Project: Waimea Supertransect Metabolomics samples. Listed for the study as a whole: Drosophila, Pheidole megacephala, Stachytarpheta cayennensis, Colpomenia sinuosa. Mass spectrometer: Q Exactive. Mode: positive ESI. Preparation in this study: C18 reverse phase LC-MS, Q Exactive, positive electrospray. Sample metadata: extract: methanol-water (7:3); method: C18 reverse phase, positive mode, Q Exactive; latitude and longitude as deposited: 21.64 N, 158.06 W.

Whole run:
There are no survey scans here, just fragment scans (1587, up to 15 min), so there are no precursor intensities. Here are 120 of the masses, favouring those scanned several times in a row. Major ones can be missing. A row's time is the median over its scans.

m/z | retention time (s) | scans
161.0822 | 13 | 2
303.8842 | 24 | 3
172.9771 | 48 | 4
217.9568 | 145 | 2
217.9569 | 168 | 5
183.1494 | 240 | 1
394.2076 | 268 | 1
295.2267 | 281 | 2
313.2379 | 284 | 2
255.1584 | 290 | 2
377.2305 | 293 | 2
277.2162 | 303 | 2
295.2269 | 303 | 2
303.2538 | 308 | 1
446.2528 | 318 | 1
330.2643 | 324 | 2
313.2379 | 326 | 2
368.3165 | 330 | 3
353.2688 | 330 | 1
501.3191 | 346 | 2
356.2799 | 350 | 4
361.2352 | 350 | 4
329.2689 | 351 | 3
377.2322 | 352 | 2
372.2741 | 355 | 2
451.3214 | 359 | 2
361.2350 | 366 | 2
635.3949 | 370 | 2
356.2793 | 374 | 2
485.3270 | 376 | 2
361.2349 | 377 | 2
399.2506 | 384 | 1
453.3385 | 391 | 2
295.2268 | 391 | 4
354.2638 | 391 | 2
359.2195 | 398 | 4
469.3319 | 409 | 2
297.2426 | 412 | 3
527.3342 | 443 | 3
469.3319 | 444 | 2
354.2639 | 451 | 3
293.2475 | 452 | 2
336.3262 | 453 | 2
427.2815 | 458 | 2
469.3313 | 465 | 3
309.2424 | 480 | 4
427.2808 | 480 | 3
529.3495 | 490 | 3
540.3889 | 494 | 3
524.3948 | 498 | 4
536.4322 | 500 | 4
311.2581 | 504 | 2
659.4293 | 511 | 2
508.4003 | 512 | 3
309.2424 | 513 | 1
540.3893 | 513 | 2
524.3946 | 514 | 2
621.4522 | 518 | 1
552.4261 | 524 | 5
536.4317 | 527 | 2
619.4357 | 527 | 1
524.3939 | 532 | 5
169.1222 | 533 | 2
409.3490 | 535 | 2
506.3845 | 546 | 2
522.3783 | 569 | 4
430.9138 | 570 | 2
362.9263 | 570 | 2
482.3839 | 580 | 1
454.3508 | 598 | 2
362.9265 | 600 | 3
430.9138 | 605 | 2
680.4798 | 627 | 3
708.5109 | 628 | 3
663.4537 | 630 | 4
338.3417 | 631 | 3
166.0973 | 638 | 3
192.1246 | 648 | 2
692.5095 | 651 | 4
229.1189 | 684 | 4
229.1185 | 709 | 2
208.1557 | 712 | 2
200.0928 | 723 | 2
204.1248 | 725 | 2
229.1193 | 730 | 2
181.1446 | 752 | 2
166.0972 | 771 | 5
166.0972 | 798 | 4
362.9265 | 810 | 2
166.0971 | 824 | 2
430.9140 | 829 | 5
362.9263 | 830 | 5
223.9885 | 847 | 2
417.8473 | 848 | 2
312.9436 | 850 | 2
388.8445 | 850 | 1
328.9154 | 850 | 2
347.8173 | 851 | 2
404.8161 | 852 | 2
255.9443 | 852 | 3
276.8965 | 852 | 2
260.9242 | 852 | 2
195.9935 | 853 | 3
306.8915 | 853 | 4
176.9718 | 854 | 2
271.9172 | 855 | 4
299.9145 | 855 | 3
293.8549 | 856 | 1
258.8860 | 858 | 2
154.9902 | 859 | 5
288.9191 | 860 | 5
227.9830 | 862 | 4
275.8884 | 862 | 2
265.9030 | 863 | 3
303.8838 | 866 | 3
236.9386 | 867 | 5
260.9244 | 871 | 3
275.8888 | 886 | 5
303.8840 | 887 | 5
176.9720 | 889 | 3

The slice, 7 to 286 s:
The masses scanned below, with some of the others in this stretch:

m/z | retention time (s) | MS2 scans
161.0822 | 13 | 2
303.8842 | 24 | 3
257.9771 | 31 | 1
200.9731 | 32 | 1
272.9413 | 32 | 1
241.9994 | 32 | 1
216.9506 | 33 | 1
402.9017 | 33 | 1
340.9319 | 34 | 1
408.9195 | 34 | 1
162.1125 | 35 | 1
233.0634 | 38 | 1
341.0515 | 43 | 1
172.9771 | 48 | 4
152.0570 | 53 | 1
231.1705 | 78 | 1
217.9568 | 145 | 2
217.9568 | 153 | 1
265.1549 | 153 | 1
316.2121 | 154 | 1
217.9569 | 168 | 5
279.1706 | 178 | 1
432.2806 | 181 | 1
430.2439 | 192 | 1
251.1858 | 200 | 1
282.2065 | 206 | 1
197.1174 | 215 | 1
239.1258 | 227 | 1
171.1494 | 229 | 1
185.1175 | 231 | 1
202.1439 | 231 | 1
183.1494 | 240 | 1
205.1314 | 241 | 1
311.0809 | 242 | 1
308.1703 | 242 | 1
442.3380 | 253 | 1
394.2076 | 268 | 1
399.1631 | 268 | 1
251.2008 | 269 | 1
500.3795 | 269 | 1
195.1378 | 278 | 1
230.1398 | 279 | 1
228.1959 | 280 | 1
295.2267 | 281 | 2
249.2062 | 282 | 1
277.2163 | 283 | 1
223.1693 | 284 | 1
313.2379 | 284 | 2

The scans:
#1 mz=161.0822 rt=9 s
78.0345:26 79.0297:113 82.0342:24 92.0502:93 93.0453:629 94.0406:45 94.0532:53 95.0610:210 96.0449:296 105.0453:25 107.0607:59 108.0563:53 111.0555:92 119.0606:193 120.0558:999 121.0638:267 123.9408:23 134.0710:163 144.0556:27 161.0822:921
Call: The ion is C8H9N4+. Estimated probability 1.00.
Assigned peaks:
79.0297 C4H3N2+
92.0502 C6H6N+
93.0453 C5H5N2+
94.0406 C4H4N3+
95.0610 C5H7N2+
107.0607 C6H7N2+
108.0563 C5H6N3+
119.0606 C7H7N2+
120.0558 C6H6N3+
121.0638 C6H7N3+•
134.0710 C7H8N3+
161.0822 C8H9N4+ (precursor)

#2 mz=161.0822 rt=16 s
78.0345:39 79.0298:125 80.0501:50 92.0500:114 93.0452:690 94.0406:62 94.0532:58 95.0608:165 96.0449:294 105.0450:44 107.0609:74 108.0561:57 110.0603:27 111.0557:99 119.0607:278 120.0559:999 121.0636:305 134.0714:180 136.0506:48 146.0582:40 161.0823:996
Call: The ion is C8H9N4+. Estimated probability 1.00.
Assigned peaks:
79.0298 C4H3N2+
80.0501 C5H6N+
92.0500 C6H6N+
93.0452 C5H5N2+
94.0406 C4H4N3+
95.0608 C5H7N2+
105.0450 C6H5N2+
107.0609 C6H7N2+
108.0561 C5H6N3+
119.0607 C7H7N2+
120.0559 C6H6N3+
121.0636 C6H7N3+•
134.0714 C7H8N3+
161.0823 C8H9N4+ (precursor)

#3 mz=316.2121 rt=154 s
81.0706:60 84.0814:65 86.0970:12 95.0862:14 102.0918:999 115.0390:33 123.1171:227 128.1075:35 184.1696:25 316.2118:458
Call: Ion C16H30NO5+, likely [M+H]+ of C16H29NO5; structure open. Estimated probability 0.91. Class: Fatty Acyls.
Chance of each structure for C16H29NO5 [M+H]+:
COC(=O)CCC(=O)OCCN1C(C)(C)CC(O)CC1(C)C 0.11
CC1(C)CC(OC(=O)CCCC(=O)O)CC(C)(C)N1CCO (in silico) 0.03
COC(=O)CCC(=O)OC1CC(C)(C)N(CCO)C(C)(C)C1 (in silico) 0.03
something else 0.83
Assigned peaks:
81.0706 C6H9+
84.0814 C5H10N+
102.0918 C5H12NO+
123.1171 C9H15+
316.2118 C16H30NO5+ (precursor)

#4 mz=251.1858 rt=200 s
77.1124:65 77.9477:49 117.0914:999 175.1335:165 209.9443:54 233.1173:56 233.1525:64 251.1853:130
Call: Ion C12H27O5+, likely [M+H]+ of C12H26O5; structure open. Estimated probability 0.96. Class: Organooxygen compounds.
Chance of each structure for C12H26O5 [M+H]+:
CC(O)COCC(C)OC(C)COCC(C)O 0.29
Tetrapropylene glycol, CC(O)COC(C)COC(C)COC(C)CO 0.18
CC(O)COC(C)COCC(C)OCC(C)O 0.17
1-[2-[2-(2-hydroxypropoxy)propoxy]propoxy]propan-2-ol, CC(O)COCC(C)OCC(C)OCC(C)O 0.09
3-[3-[3-(3-hydroxypropoxy)propoxy]propoxy]propan-1-ol, OCCCOCCCOCCCOCCCO 0.09
something else 0.18
Assigned peaks:
117.0914 C6H13O2+
175.1335 C9H19O3+
251.1853 C12H27O5+ (precursor)

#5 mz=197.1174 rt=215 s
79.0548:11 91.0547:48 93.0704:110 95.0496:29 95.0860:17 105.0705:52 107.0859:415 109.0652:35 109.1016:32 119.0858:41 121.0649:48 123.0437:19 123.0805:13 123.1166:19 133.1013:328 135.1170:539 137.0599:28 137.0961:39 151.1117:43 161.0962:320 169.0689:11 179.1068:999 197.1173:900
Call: Putatively Loliolide (C11H16O3, [M+H]+): C1C(O)CC2(C)OC(=O)C=C2C1(C)C. Belongs to Organoheterocyclic compounds > Benzofurans.
Assigned peaks:
79.0548 C6H7+
91.0547 C7H7+
93.0704 C7H9+
95.0496 C6H7O+
95.0860 C7H11+
105.0705 C8H9+
107.0859 C8H11+
109.0652 C7H9O+
109.1016 C8H13+
119.0858 C9H11+
121.0649 C8H9O+
123.0437 C7H7O2+
123.0805 C8H11O+
123.1166 C9H15+
133.1013 C10H13+
135.1170 C10H15+
137.0599 C8H9O2+
137.0961 C9H13O+
151.1117 C10H15O+
161.0962 C11H13O+
179.1068 C11H15O2+
197.1173 C11H17O3+ (precursor)

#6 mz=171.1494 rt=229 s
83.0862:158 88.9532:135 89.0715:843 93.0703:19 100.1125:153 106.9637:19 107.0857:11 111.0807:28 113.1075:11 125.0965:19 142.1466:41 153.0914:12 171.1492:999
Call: Ion C9H19N2O+, likely [M+H]+ of C9H18N2O; structure open. Estimated probability 0.93.
Chance of each structure for C9H18N2O [M+H]+:
2-amino-N-cyclohexylpropanamide, CC(N)C(=O)NC1CCCCC1 0.06
2-(methylamino)-N-(1-methylcyclopentyl)acetamide, CNCC(=O)NC1(C)CCCC1 0.04
1-Cyclohexyl-3-ethylurea, CCNC(=O)NC1CCCCC1 0.04
something else 0.86
Assigned peaks:
83.0862 C6H11+
89.0715 C3H9N2O+
100.1125 C6H14N+
171.1492 C9H19N2O+ (precursor)

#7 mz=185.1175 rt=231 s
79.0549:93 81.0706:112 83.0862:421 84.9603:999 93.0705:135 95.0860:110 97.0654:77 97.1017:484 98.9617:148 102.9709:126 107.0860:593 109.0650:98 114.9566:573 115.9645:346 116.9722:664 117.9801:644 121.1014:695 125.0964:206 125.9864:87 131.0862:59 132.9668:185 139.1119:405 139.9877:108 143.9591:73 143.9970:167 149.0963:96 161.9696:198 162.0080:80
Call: The ion is C10H17O3+. This scan alone may not settle the call. Some main peaks are unassigned, so the spectrum may be mixed.

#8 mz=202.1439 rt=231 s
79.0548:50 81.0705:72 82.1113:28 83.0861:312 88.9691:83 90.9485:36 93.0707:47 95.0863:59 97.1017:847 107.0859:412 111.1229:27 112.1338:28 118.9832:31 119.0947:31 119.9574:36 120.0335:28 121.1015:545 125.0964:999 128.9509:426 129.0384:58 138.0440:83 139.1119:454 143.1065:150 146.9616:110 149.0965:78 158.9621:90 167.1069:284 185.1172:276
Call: Ion C10H20NO3+, likely [M+NH4]+ of C10H16O3; structure open. Estimated probability 0.98.
Chance of each structure for C10H16O3 [M+NH4]+:
6-pentyloxane-2,4-dione, CCCCCC1CC(=O)CC(=O)O1 0.06
4-pentan-2-yloxane-2,6-dione, CCCC(C)C1CC(=O)OC(=O)C1 0.05
4-pentan-3-yloxane-2,6-dione, CCC(CC)C1CC(=O)OC(=O)C1 0.05
4-pentyloxane-2,6-dione, CCCCCC1CC(=O)OC(=O)C1 0.03
something else 0.81
Assigned peaks:
79.0548 C6H7+
81.0705 C6H9+
83.0861 C6H11+
93.0707 C7H9+
95.0863 C7H11+
97.1017 C7H13+
107.0859 C8H11+
121.1015 C9H13+
125.0964 C8H13O+
139.1119 C9H15O+
143.1065 C8H15O2+
149.0965 C10H13O+
167.1069 C10H15O2+
185.1172 C10H17O3+

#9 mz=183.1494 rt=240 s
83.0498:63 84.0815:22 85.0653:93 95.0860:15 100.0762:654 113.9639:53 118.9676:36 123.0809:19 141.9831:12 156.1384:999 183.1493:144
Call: The ion is C10H19N2O+. Estimated probability 0.99.
Assigned peaks:
83.0498 C5H7O+
85.0653 C5H9O+
100.0762 C5H10NO+
156.1384 C9H18NO+
183.1493 C10H19N2O+ (precursor)

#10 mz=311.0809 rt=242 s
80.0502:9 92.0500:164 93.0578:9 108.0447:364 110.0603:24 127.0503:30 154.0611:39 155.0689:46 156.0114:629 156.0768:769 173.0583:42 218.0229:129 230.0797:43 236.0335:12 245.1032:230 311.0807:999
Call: [M+H]+, C12H14N4O4S, COc1cc(NS(=O)(=O)c2ccc(N)cc2)nc(OC)n1, Sulfadimethoxine [level 2].
Assigned peaks:
92.0500 C6H6N+
108.0447 C6H6NO+
110.0603 C6H8NO+
127.0503 C5H7N2O2+
154.0611 C6H8N3O2+
156.0114 C6H6NO2S+
156.0768 C6H10N3O2+
218.0229 C6H8N3O4S+
245.1032 C12H13N4O2+
311.0807 C12H15N4O4S+ (precursor)

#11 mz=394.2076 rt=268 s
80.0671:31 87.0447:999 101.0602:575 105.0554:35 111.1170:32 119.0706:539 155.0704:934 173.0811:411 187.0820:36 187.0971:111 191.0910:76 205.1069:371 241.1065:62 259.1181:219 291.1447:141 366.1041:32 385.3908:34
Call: Ion C17H32NO9+, likely [M+NH4]+ of C17H28O9; structure open. Estimated probability 0.99. Class: Carboxylic acids and derivatives.
Assigned peaks:
87.0447 C4H7O2+
101.0602 C5H9O2+
119.0706 C5H11O3+
155.0704 C8H11O3+
173.0811 C8H13O4+
187.0971 C9H15O4+
191.0910 C8H15O5+
205.1069 C9H17O5+
259.1181 C12H19O6+
291.1447 C13H23O7+

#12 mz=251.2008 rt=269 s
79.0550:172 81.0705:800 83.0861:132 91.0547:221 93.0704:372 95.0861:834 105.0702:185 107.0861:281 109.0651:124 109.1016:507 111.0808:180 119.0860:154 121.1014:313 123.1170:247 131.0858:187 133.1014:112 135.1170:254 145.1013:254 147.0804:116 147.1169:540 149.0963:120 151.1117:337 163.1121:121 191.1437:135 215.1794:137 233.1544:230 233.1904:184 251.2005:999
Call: The ion is C16H27O2+. Estimated probability 1.00.
Assigned peaks:
79.0550 C6H7+
81.0705 C6H9+
83.0861 C6H11+
91.0547 C7H7+
93.0704 C7H9+
95.0861 C7H11+
105.0702 C8H9+
107.0861 C8H11+
109.0651 C7H9O+
109.1016 C8H13+
111.0808 C7H11O+
119.0860 C9H11+
121.1014 C9H13+
123.1170 C9H15+
131.0858 C10H11+
133.1014 C10H13+
135.1170 C10H15+
147.1169 C11H15+
149.0963 C10H13O+
151.1117 C10H15O+
163.1121 C11H15O+
191.1437 C13H19O+
215.1794 C16H23+
233.1904 C16H25O+
251.2005 C16H27O2+ (precursor)

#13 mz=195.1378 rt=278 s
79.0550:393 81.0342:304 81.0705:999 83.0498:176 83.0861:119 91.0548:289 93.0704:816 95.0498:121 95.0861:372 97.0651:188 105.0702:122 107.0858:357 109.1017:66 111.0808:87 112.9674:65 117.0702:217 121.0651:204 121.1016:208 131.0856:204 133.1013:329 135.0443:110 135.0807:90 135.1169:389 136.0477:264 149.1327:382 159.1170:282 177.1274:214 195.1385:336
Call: The ion is C12H19O2+. Estimated probability 1.00.
Assigned peaks:
79.0550 C6H7+
81.0342 C5H5O+
81.0705 C6H9+
83.0498 C5H7O+
83.0861 C6H11+
91.0548 C7H7+
93.0704 C7H9+
95.0498 C6H7O+
95.0861 C7H11+
97.0651 C6H9O+
105.0702 C8H9+
107.0858 C8H11+
109.1017 C8H13+
111.0808 C7H11O+
117.0702 C9H9+
121.0651 C8H9O+
121.1016 C9H13+
131.0856 C10H11+
133.1013 C10H13+
135.0807 C9H11O+
135.1169 C10H15+
149.1327 C11H17+
159.1170 C12H15+
177.1274 C12H17O+
195.1385 C12H19O2+ (precursor)

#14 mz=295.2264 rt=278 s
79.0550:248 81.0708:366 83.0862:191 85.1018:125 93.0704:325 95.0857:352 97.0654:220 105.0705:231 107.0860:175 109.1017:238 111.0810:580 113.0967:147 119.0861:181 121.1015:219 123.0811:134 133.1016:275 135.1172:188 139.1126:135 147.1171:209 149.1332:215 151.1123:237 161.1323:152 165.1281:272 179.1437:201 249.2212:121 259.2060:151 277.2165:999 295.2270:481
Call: The ion is C18H31O3+. Estimated probability 1.00.
Assigned peaks:
79.0550 C6H7+
81.0708 C6H9+
83.0862 C6H11+
85.1018 C6H13+
93.0704 C7H9+
95.0857 C7H11+
97.0654 C6H9O+
105.0705 C8H9+
107.0860 C8H11+
109.1017 C8H13+
111.0810 C7H11O+
113.0967 C7H13O+
119.0861 C9H11+
121.1015 C9H13+
123.0811 C8H11O+
133.1016 C10H13+
135.1172 C10H15+
139.1126 C9H15O+
147.1171 C11H15+
149.1332 C11H17+
151.1123 C10H15O+
161.1323 C12H17+
165.1281 C11H17O+
179.1437 C12H19O+
249.2212 C17H29O+
259.2060 C18H27O+
277.2165 C18H29O2+
295.2270 C18H31O3+ (precursor)

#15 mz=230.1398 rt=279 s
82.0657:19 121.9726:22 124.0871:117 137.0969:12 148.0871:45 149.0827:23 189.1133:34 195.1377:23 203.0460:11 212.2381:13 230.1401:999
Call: The ion is C12H16N5+. Estimated probability 0.99.
Assigned peaks:
82.0657 C5H8N+
124.0871 C6H10N3+
148.0871 C8H10N3+
149.0827 C7H9N4+
189.1133 C10H13N4+
230.1401 C12H16N5+ (precursor)

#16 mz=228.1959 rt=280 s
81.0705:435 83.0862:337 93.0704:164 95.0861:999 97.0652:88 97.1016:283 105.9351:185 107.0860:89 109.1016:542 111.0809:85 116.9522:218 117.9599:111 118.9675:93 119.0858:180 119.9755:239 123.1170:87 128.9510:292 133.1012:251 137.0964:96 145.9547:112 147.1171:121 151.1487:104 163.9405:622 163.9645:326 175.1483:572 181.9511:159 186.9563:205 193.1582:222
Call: The ion is C13H26NO2+. Estimated probability 1.00. Class: Fatty Acyls.
Assigned peaks:
81.0705 C6H9+
83.0862 C6H11+
93.0704 C7H9+
95.0861 C7H11+
97.0652 C6H9O+
97.1016 C7H13+
107.0860 C8H11+
109.1016 C8H13+
111.0809 C7H11O+
119.0858 C9H11+
123.1170 C9H15+
133.1012 C10H13+
147.1171 C11H15+
151.1487 C11H19+
175.1483 C13H19+
193.1582 C13H21O+

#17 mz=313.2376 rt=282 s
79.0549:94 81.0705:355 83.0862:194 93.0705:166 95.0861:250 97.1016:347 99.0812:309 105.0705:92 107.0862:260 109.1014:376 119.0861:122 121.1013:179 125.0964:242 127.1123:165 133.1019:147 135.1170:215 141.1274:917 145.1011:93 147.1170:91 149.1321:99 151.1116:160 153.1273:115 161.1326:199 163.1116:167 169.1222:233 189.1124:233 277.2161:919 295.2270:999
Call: The ion is C18H33O4+. Estimated probability 1.00.
Assigned peaks:
79.0549 C6H7+
81.0705 C6H9+
83.0862 C6H11+
93.0705 C7H9+
95.0861 C7H11+
97.1016 C7H13+
99.0812 C6H11O+
105.0705 C8H9+
107.0862 C8H11+
109.1014 C8H13+
119.0861 C9H11+
121.1013 C9H13+
125.0964 C8H13O+
127.1123 C8H15O+
133.1019 C10H13+
135.1170 C10H15+
141.1274 C9H17O+
145.1011 C11H13+
147.1170 C11H15+
149.1321 C11H17+
151.1116 C10H15O+
153.1273 C10H17O+
161.1326 C12H17+
163.1116 C11H15O+
169.1222 C10H17O2+
189.1124 C9H17O4+
277.2161 C18H29O2+
295.2270 C18H31O3+

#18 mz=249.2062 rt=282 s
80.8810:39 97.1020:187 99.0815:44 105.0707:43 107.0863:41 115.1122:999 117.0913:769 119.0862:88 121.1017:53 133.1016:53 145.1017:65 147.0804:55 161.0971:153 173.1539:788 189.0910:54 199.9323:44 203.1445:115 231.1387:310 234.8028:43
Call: Ion C13H29O4+, likely [M+H]+ of C13H28O4; structure open. Estimated probability 0.97. Class: Organooxygen compounds.
Assigned peaks:
97.1020 C7H13+
99.0815 C6H11O+
105.0707 C8H9+
107.0863 C8H11+
115.1122 C7H15O+
117.0913 C6H13O2+
119.0862 C9H11+
121.1017 C9H13+
133.1016 C10H13+
173.1539 C10H21O2+

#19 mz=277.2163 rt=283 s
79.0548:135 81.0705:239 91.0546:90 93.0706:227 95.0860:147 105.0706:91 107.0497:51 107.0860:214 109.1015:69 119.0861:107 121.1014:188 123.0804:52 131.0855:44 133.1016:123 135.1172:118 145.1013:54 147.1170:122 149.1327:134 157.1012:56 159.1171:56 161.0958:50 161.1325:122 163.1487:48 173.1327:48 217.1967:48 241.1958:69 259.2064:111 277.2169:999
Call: The ion is C18H29O2+. Estimated probability 1.00.
Assigned peaks:
79.0548 C6H7+
81.0705 C6H9+
91.0546 C7H7+
93.0706 C7H9+
95.0860 C7H11+
105.0706 C8H9+
107.0497 C7H7O+
107.0860 C8H11+
109.1015 C8H13+
119.0861 C9H11+
121.1014 C9H13+
123.0804 C8H11O+
131.0855 C10H11+
133.1016 C10H13+
135.1172 C10H15+
145.1013 C11H13+
147.1170 C11H15+
149.1327 C11H17+
159.1171 C12H15+
161.0958 C11H13O+
161.1325 C12H17+
163.1487 C12H19+
173.1327 C13H17+
241.1958 C18H25+
259.2064 C18H27O+
277.2169 C18H29O2+ (precursor)

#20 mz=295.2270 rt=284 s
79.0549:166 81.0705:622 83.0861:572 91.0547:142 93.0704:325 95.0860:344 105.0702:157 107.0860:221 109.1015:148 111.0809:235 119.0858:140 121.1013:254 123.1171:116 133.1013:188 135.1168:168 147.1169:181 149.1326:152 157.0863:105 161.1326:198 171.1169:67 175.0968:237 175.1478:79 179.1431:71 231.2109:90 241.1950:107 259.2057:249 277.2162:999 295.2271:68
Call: The ion is C18H31O3+. Estimated probability 1.00.
Assigned peaks:
79.0549 C6H7+
81.0705 C6H9+
83.0861 C6H11+
91.0547 C7H7+
93.0704 C7H9+
95.0860 C7H11+
105.0702 C8H9+
107.0860 C8H11+
109.1015 C8H13+
111.0809 C7H11O+
119.0858 C9H11+
121.1013 C9H13+
123.1171 C9H15+
133.1013 C10H13+
135.1168 C10H15+
147.1169 C11H15+
149.1326 C11H17+
157.0863 C8H13O3+
161.1326 C12H17+
175.1478 C13H19+
179.1431 C12H19O+
231.2109 C17H27+
241.1950 C18H25+
259.2057 C18H27O+
277.2162 C18H29O2+
295.2271 C18H31O3+ (precursor)

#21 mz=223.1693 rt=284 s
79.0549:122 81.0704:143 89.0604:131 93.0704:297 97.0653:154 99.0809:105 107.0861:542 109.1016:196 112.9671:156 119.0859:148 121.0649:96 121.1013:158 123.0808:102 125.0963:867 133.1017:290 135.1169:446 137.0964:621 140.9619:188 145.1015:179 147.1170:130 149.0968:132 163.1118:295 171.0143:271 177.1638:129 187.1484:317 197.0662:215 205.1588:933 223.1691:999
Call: The ion is C14H23O2+. Estimated probability 1.00.
Assigned peaks:
79.0549 C6H7+
81.0704 C6H9+
93.0704 C7H9+
97.0653 C6H9O+
99.0809 C6H11O+
107.0861 C8H11+
109.1016 C8H13+
119.0859 C9H11+
121.0649 C8H9O+
121.1013 C9H13+
123.0808 C8H11O+
125.0963 C8H13O+
133.1017 C10H13+
135.1169 C10H15+
137.0964 C9H13O+
145.1015 C11H13+
147.1170 C11H15+
149.0968 C10H13O+
163.1118 C11H15O+
177.1638 C13H21+
187.1484 C14H19+
205.1588 C14H21O+
223.1691 C14H23O2+ (precursor)

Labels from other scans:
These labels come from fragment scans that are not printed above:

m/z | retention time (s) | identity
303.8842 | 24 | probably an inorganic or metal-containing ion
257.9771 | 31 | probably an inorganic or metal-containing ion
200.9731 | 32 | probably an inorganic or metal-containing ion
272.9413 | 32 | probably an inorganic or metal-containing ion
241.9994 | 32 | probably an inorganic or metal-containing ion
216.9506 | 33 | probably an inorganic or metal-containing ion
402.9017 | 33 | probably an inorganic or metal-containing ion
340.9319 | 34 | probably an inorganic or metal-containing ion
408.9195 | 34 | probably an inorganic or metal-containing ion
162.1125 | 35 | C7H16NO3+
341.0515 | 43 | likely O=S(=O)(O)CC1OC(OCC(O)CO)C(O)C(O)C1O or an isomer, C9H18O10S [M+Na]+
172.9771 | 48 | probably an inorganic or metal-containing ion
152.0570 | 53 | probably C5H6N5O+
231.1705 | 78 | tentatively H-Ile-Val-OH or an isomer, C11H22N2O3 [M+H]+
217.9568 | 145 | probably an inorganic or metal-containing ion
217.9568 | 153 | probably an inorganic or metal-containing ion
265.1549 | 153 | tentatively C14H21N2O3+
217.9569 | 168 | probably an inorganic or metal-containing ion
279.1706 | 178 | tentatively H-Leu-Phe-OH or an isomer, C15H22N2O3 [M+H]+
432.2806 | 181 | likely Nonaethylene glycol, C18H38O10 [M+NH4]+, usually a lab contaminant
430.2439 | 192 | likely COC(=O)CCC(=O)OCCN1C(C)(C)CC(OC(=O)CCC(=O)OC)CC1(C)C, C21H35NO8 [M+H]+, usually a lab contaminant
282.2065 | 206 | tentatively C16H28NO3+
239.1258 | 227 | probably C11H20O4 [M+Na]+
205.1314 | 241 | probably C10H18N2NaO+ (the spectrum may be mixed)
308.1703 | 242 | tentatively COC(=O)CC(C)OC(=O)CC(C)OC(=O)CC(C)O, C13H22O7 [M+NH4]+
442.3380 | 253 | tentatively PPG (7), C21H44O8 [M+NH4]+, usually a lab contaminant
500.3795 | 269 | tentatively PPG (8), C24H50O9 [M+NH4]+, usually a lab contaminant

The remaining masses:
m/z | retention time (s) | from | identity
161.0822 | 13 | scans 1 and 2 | C8H9N4+
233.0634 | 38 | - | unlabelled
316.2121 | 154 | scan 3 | probably C16H29NO5 [M+H]+
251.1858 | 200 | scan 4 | probably C12H26O5 [M+H]+
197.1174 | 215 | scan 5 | putatively Loliolide, C11H16O3 [M+H]+
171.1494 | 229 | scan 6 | probably C9H18N2O [M+H]+
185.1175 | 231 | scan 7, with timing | probably [M+H]+ of the molecule that gives 202.1439 (C10H16O3)
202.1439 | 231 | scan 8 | probably C10H16O3 [M+NH4]+
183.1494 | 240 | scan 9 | C10H19N2O+
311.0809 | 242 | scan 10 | putatively Sulfadimethoxine, C12H14N4O4S [M+H]+, often an added standard
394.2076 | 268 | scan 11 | probably C17H28O9 [M+NH4]+
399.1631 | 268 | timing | probably [M+Na]+ of the molecule that gives 394.2076 (C17H28O9)
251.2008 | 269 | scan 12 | C16H27O2+
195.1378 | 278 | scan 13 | C12H19O2+
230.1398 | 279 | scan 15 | C12H16N5+
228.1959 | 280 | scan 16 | C13H26NO2+
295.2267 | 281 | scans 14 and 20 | C18H31O3+
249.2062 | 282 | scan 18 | probably C13H28O4 [M+H]+
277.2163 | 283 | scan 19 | C18H29O2+
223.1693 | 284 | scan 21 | C14H23O2+
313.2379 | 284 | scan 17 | C18H33O4+

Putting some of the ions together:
- At 231 s, 2 masses probably come from one molecule, C10H16O3: 202.1439 [M+NH4]+ and 185.1175 [M+H]+.
- At 268 s, 2 masses probably come from one molecule, C17H28O9: 394.2076 [M+NH4]+ and 399.1631 [M+Na]+.